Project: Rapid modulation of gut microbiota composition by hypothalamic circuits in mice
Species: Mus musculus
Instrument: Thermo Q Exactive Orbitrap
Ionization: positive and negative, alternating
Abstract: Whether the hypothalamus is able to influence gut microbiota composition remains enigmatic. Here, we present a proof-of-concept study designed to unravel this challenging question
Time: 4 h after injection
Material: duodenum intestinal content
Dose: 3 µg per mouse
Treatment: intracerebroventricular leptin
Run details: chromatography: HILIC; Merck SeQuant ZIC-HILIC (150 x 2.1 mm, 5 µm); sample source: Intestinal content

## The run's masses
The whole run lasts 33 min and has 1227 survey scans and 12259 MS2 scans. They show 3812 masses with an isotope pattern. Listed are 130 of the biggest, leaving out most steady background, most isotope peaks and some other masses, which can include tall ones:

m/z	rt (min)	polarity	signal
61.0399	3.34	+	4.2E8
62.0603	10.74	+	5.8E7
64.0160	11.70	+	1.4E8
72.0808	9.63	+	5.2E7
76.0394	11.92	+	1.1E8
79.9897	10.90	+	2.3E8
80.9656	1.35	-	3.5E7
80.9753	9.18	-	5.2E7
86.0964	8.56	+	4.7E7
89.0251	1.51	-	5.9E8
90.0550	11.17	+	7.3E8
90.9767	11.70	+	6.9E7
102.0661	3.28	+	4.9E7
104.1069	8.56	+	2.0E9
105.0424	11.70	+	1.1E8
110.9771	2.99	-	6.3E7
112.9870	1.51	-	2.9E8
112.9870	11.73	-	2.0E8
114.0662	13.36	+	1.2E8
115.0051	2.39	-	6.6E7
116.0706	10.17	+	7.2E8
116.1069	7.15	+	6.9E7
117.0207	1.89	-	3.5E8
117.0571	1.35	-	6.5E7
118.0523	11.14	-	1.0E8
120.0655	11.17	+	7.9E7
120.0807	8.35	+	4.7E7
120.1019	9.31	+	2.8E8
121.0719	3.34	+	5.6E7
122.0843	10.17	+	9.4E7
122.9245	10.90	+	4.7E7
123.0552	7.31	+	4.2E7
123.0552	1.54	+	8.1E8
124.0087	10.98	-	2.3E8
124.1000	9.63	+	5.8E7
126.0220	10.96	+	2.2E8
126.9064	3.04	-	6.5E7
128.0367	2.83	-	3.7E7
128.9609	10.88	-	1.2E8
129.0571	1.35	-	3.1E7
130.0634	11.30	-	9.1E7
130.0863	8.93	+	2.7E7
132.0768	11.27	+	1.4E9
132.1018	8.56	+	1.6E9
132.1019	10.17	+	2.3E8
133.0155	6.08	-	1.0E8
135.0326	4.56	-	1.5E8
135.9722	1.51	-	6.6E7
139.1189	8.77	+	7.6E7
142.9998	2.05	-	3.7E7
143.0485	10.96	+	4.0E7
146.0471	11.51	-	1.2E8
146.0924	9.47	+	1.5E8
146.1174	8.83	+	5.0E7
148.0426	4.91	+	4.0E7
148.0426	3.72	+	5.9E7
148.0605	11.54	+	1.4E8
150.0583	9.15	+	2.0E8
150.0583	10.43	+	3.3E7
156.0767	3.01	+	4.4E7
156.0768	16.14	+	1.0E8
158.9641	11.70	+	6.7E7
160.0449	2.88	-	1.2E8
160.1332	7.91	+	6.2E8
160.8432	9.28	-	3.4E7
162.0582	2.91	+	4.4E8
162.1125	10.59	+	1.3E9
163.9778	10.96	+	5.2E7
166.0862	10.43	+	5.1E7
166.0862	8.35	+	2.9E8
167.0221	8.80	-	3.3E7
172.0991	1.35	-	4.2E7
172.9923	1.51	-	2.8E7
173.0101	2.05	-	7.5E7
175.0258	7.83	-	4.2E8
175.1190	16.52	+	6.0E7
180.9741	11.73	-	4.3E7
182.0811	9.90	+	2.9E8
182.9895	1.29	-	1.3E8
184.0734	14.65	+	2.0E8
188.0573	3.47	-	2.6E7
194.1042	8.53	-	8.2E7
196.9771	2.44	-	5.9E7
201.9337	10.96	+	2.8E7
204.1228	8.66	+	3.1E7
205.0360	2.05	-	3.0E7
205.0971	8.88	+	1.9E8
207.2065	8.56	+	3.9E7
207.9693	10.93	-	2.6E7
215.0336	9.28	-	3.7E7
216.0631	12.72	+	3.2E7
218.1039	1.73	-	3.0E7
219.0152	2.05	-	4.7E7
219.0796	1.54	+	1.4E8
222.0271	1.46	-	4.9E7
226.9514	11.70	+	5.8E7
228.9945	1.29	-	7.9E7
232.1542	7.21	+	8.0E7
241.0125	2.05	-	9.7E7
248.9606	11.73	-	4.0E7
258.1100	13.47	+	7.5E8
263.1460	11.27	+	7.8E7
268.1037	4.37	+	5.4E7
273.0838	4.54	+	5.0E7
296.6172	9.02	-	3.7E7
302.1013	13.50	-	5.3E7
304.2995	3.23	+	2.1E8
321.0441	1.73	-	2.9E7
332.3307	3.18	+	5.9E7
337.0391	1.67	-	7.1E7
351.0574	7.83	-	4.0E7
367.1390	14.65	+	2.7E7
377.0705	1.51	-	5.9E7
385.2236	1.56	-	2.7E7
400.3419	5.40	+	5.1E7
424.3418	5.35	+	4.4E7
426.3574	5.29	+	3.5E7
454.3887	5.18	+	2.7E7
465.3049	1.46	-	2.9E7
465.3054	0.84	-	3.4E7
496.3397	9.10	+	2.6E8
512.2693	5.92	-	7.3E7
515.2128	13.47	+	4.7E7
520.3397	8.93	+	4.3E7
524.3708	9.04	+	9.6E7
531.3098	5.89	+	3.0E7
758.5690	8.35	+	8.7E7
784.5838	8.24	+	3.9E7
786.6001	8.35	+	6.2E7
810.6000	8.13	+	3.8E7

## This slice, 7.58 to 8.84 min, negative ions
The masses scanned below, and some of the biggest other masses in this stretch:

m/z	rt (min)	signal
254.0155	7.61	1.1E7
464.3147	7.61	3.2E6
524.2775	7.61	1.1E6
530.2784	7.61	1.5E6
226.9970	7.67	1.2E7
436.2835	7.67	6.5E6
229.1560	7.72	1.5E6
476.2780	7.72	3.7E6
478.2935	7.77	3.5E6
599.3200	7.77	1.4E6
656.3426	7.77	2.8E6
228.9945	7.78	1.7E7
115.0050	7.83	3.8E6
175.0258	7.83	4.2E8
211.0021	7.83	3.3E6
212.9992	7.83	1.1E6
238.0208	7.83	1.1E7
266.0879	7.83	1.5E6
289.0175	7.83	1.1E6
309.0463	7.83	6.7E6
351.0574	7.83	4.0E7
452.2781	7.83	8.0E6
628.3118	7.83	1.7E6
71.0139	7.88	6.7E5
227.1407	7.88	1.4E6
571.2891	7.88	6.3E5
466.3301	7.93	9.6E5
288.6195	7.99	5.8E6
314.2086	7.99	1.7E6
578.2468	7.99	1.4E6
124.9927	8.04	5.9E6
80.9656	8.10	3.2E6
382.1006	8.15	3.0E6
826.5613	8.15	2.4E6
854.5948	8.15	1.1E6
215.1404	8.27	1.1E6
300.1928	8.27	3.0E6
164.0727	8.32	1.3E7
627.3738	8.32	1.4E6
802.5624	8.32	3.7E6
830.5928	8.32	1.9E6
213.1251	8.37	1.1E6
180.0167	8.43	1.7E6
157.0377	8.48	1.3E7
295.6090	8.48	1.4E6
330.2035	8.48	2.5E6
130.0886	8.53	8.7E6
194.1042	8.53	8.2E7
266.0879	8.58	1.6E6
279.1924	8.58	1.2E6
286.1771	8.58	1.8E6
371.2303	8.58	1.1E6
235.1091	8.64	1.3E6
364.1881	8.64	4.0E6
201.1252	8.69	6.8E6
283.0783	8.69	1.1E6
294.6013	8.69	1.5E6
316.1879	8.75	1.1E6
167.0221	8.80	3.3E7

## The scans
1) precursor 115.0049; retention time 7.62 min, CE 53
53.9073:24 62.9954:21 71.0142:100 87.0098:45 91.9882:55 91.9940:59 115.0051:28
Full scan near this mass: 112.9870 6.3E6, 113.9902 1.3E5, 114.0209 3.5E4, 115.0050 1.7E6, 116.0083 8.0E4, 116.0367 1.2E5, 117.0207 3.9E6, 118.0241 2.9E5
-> Precursor loses CO to 87.0098, CO2 to 71.0142. Low-mass fragments fit 71.0142 C3H3O2-.

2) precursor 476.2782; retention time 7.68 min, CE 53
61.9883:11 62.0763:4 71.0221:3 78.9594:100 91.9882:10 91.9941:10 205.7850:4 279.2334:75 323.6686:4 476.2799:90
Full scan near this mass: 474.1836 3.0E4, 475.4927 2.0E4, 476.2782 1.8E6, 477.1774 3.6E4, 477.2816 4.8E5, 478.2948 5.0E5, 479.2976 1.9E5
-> The ion is C23H43NO7P-. Estimated probability 0.99. Likely class: Glycerophospholipids.
Peak assignments:
  m/z 78.9594 O3P-
  m/z 279.2334 C18H31O2-
  m/z 476.2799 C23H43NO7P- precursor

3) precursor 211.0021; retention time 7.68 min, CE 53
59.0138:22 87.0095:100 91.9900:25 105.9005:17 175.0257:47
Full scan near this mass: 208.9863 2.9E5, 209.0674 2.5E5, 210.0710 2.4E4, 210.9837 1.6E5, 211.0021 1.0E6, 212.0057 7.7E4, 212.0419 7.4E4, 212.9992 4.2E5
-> [M+Cl]- of C6H8O6; a weak lead is Ascorbic acid, O=C1OC(C(O)CO)C(O)=C1O or something close to it. Another ion of the same compound would help confirm this. Estimated probability 0.56.
Peak assignments:
  m/z 59.0138 C2H3O2-
  m/z 87.0095 C3H3O3-
  m/z 175.0257 C6H7O6-

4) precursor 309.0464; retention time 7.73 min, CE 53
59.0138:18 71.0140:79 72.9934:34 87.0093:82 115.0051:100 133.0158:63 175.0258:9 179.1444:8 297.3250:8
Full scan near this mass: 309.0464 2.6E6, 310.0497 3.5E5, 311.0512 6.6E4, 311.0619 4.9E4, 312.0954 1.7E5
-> C10H13O11-; most likely C10H14O11 as [M-H]-. No structure assigned. A better scan would help confirm this. Estimated probability 0.77.
Peak assignments:
  m/z 59.0138 C2H3O2-
  m/z 71.0140 C3H3O2-
  m/z 72.9934 C2HO3-
  m/z 87.0093 C3H3O3-
  m/z 175.0258 C6H7O6-

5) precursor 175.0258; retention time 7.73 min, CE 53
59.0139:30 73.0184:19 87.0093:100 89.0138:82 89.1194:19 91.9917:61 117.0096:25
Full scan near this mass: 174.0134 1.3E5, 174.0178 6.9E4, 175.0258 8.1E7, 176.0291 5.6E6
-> Elutes with scan 3, and the two masses fit one molecule, C6H8O6, as [M+Cl]- there and [M-H]- here. The ion is then C6H7O6-.

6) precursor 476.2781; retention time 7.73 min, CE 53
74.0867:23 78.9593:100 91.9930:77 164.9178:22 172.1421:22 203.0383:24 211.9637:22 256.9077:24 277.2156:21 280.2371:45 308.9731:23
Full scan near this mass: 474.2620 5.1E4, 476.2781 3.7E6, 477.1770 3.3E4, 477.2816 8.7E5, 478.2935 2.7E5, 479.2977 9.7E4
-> The ion is C23H43NO7P-. A better scan would help confirm this. Much of the strong signal is not assigned to this ion.

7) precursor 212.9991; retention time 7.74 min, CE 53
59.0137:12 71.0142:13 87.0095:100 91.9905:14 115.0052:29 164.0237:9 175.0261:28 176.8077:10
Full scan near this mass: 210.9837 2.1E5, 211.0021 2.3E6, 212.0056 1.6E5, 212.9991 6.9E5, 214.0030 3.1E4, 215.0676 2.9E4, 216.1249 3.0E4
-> Low-mass fragments fit 71.0142 C3H3O2-, 59.0137 C2H3O2-.

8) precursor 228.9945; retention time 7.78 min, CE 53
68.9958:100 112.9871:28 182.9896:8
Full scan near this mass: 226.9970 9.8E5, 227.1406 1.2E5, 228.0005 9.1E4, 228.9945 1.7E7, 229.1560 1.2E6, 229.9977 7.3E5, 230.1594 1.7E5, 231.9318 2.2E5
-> Tentative composition C4H3F6O4-. Estimated probability 0.84.
Peak assignments:
  m/z 68.9958 CF3-
  m/z 182.9896 C3HF6O2-

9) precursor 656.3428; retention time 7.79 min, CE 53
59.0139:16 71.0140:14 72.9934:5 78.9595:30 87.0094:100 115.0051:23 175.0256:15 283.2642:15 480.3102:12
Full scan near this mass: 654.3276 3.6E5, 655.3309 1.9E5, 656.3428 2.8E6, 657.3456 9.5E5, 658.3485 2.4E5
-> Precursor loses C6H8O6 to 480.3102. Low-mass fragments fit 71.0140 C3H3O2-, 59.0139 C2H3O2-.

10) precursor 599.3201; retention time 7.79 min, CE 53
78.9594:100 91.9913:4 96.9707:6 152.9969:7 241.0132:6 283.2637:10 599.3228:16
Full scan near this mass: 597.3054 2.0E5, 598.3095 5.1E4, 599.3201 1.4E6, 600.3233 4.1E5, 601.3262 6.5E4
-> A weak lead: LPI 18:0, C27H53O12P, [M-H]-. Estimated probability 0.54.
Peak assignments:
  m/z 78.9594 O3P-
  m/z 152.9969 C3H6O5P-
  m/z 283.2637 C18H35O2-
  m/z 599.3228 C27H52O12P- precursor

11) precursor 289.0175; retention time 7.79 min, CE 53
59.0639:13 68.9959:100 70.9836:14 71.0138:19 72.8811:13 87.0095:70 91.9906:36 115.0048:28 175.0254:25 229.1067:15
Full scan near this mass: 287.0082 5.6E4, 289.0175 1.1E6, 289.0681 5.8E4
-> Elutes with scan 3, and the two masses fit one molecule, C6H8O6, as [M+Cl]- there and [M+CF3COO]- here. [M+CF3COO]- of C6H8O6; probably Ascorbic acid, O=C1OC(C(O)CO)C(O)=C1O or a near isomer. Another ion of the same compound would help confirm this. Estimated probability 0.73.
Peak assignments:
  m/z 68.9959 CF3-
  m/z 71.0138 C3H3O2-
  m/z 87.0095 C3H3O3-

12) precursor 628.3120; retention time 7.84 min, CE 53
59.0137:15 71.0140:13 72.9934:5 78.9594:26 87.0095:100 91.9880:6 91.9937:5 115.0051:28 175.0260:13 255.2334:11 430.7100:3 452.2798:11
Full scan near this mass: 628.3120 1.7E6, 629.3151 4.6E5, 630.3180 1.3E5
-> Precursor loses C6H8O6 to 452.2798. Low-mass fragments fit 71.0140 C3H3O2-, 59.0137 C2H3O2-.

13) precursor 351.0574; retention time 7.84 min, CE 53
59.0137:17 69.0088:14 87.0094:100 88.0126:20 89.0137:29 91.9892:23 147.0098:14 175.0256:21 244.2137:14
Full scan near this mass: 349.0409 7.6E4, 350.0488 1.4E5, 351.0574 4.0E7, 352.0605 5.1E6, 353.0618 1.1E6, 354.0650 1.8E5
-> Appears at about the same time as scan 3, and the two masses fit one molecule, C6H8O6, as [M+Cl]- there and [2M-H]- here. So this ion is probably C12H15O12-.
Peak assignments:
  m/z 59.0137 C2H3O2-
  m/z 87.0094 C3H3O3-
  m/z 175.0256 C6H7O6-

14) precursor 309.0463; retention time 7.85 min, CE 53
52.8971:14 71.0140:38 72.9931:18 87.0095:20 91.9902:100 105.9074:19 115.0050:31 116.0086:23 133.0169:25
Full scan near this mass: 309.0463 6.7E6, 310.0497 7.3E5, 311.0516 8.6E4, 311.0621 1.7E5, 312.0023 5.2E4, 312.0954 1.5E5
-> C10H13O11-; most likely C10H14O11 as [M-H]-. No structure assigned. A better scan would help confirm this. Estimated probability 0.77.
Peak assignments:
  m/z 71.0140 C3H3O2-
  m/z 72.9931 C2HO3-
  m/z 87.0095 C3H3O3-

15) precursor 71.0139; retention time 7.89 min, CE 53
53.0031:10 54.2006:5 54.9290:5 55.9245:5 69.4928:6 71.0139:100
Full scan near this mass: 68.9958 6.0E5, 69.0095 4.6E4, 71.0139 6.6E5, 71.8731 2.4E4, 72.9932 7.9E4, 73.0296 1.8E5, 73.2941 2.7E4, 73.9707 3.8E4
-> C3H3O2-; most likely C3H4O2 as [M-H]-. No structure assigned.

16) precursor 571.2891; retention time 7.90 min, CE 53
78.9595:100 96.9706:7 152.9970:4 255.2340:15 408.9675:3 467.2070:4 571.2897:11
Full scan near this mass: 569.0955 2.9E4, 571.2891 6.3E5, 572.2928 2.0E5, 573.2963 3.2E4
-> A weak lead: LPI 16:0, C25H49O12P, [M-H]-. Estimated probability 0.59.
Peak assignments:
  m/z 78.9595 O3P-
  m/z 96.9706 H2O4P-
  m/z 255.2340 C16H31O2-
  m/z 571.2897 C25H48O12P- precursor

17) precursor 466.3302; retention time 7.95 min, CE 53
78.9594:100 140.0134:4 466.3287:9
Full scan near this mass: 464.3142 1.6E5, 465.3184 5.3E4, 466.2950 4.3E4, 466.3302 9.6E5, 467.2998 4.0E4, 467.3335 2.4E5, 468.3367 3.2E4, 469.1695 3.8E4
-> A weak lead: LPE O-18:0, C23H50NO6P, [M-H]-. Estimated probability 0.64.
Peak assignments:
  m/z 78.9594 O3P-
  m/z 466.3287 C23H49NO6P- precursor

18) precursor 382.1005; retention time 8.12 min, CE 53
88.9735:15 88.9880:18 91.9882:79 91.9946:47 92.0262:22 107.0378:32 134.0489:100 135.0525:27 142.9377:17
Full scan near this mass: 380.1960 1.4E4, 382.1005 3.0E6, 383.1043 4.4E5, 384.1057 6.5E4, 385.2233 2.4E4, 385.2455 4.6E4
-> Tentative composition C14H16N5O8-.

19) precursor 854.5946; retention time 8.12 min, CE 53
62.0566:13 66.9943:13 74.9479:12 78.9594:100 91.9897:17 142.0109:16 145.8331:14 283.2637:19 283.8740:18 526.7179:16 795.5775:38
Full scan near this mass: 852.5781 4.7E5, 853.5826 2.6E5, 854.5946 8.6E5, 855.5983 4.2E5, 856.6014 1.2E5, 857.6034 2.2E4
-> C47H85NO10P-; most likely C46H84NO8P as [M+HCOO]-. No structure assigned. A better scan would help confirm this. Estimated probability 0.71.
Peak assignments:
  m/z 78.9594 O3P-
  m/z 283.2637 C18H35O2-
  m/z 795.5775 C45H82NO8P-•

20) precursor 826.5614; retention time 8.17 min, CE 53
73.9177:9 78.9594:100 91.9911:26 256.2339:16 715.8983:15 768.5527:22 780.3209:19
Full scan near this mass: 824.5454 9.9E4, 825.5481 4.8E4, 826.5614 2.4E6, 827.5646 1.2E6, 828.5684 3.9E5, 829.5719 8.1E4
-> Tentative composition C45H81NO10P-. A better scan would help confirm this. Estimated probability 0.69.
Peak assignments:
  m/z 78.9594 O3P-

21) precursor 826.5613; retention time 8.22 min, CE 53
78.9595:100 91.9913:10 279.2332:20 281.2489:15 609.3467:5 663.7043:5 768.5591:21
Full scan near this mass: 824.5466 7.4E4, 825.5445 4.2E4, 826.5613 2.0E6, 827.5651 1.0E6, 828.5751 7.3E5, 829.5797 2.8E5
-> Tentative composition C45H81NO10P-. A better scan would help confirm this. Estimated probability 0.69.
Peak assignments:
  m/z 78.9595 O3P-
  m/z 279.2332 C18H31O2-
  m/z 281.2489 C18H33O2-

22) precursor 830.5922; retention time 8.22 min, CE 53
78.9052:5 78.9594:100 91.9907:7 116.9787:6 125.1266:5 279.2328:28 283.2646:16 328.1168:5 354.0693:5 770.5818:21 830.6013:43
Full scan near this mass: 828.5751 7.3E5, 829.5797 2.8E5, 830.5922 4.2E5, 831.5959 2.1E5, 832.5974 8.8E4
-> A weak lead: PC 36:2, C44H84NO8P, [M+HCOO]-. Estimated probability 0.55.
Peak assignments:
  m/z 78.9594 O3P-
  m/z 279.2328 C18H31O2-
  m/z 283.2646 C18H35O2-
  m/z 328.1168 C11H23NO8P-
  m/z 830.6013 C45H85NO10P- precursor

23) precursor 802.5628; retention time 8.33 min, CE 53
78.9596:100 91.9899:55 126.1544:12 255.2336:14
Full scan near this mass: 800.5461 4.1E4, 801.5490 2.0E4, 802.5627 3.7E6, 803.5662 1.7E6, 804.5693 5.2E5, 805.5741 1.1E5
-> C43H81NO10P-; most likely C42H80NO8P as [M+HCOO]-. No structure assigned. A better scan would help confirm this. Estimated probability 0.81.
Peak assignments:
  m/z 78.9596 O3P-
  m/z 255.2336 C16H31O2-

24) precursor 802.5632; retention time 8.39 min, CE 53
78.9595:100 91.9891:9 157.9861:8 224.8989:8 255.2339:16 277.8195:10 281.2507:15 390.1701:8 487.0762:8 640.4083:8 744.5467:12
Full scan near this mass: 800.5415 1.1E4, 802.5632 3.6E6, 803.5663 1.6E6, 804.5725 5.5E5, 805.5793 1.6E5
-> C43H81NO10P-; most likely C42H80NO8P as [M+HCOO]-. No structure assigned. Estimated probability 0.76. Likely class: Glycerophospholipids. A better scan would help confirm this.
Peak assignments:
  m/z 78.9595 O3P-
  m/z 157.9861 CH5NO6P-
  m/z 255.2339 C16H31O2-
  m/z 390.1701 C17H29NO7P-

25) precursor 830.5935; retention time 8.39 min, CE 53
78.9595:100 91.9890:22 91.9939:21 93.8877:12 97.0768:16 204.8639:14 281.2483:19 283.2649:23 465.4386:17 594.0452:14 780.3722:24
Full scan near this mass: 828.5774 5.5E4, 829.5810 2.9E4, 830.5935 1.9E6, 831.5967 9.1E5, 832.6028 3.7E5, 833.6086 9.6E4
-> Tentative composition C45H85NO10P-. A better scan would help confirm this. Estimated probability 0.80.
Peak assignments:
  m/z 78.9595 O3P-
  m/z 281.2483 C18H33O2-
  m/z 283.2649 C18H35O2-

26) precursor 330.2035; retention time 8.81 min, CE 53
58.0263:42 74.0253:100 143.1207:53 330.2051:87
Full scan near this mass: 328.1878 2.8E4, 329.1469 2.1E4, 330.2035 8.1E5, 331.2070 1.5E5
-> Tentative composition C15H28N3O5-. Estimated probability 0.64.
Peak assignments:
  m/z 74.0253 C2H4NO2-
  m/z 330.2051 C15H28N3O5- precursor
Chance of each structure for C15H29N3O5 [M-H]-:
  Ile-Leu-Ser, CCC(C)C(N)C(=O)NC(CC(C)C)C(=O)NC(CO)C(=O)O 0.27
  Leu-Leu-Ser, CC(C)CC(N)C(=O)NC(CC(C)C)C(=O)NC(CO)C(=O)O 0.06
  Ile-Ile-Ser, CCC(C)C(N)C(=O)NC(C(=O)NC(CO)C(=O)O)C(C)CC 0.04
  Leu-Ile-Ser, CCC(C)C(NC(=O)C(N)CC(C)C)C(=O)NC(CO)C(=O)O 0.04
  Val-Leu-Thr, CC(C)CC(NC(=O)C(N)C(C)C)C(=O)NC(C(=O)O)C(C)O 0.03
  none of these 0.56

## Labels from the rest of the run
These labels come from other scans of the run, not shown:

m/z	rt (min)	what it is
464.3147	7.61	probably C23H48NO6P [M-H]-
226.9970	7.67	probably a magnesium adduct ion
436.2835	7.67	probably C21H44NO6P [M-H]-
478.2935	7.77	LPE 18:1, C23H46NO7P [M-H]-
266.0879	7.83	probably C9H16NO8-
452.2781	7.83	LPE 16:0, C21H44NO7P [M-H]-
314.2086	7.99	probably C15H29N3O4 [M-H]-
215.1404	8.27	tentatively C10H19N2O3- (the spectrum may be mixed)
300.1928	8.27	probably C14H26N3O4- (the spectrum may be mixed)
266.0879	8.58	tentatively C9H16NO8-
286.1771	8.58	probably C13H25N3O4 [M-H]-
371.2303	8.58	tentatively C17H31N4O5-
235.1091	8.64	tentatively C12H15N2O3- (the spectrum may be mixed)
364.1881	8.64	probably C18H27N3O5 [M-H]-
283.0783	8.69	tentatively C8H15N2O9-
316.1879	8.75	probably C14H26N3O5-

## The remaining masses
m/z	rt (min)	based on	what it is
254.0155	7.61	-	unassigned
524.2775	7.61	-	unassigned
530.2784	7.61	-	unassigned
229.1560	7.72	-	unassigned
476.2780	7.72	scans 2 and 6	C23H43NO7P-
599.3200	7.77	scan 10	tentatively LPI 18:0, C27H53O12P [M-H]-
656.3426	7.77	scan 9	unassigned
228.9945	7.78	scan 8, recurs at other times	tentatively C4H3F6O4- (perhaps background, or a peak's tail)
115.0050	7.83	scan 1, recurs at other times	unassigned (perhaps background, or a peak's tail)
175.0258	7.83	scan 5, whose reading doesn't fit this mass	unassigned
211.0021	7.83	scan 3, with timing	probably [M+Cl]- of the molecule that gives 289.0175 (likely Ascorbic acid or an isomer)
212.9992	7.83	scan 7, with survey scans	probably an isotope peak of 211.0021
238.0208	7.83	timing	probably [M+NO3]- of the molecule that gives 289.0175 (likely Ascorbic acid or an isomer)
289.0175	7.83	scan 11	likely Ascorbic acid or an isomer, C6H8O6 [M+CF3COO]-
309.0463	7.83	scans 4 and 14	probably C10H14O11 [M-H]-
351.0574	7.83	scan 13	tentatively C12H15O12-
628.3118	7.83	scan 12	unassigned
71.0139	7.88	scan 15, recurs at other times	probably C3H4O2 [M-H]- (perhaps background, or a peak's tail)
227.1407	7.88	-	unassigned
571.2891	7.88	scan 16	tentatively LPI 16:0, C25H49O12P [M-H]-
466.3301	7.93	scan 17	tentatively LPE O-18:0, C23H50NO6P [M-H]-
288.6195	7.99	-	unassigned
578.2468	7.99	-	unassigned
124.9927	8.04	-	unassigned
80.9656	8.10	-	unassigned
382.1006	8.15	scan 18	tentatively C14H16N5O8-
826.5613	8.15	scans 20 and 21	tentatively C45H81NO10P-
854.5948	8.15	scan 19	probably C46H84NO8P [M+HCOO]-
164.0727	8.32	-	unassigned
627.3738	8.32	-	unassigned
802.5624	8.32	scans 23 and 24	probably C42H80NO8P [M+HCOO]-
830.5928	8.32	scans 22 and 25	tentatively PC 36:2, C44H84NO8P [M+HCOO]-
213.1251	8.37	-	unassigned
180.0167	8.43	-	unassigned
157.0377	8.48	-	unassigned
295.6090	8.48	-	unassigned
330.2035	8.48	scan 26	tentatively C15H28N3O5-
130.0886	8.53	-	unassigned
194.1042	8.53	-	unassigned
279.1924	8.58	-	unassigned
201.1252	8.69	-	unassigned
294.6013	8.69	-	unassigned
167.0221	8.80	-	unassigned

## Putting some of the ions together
- At 7.83 min, 3 masses probably come from one molecule, likely Ascorbic acid or an isomer (C6H8O6): 289.0175 [M+CF3COO]-, 211.0021 [M+Cl]- and 238.0208 [M+NO3]-.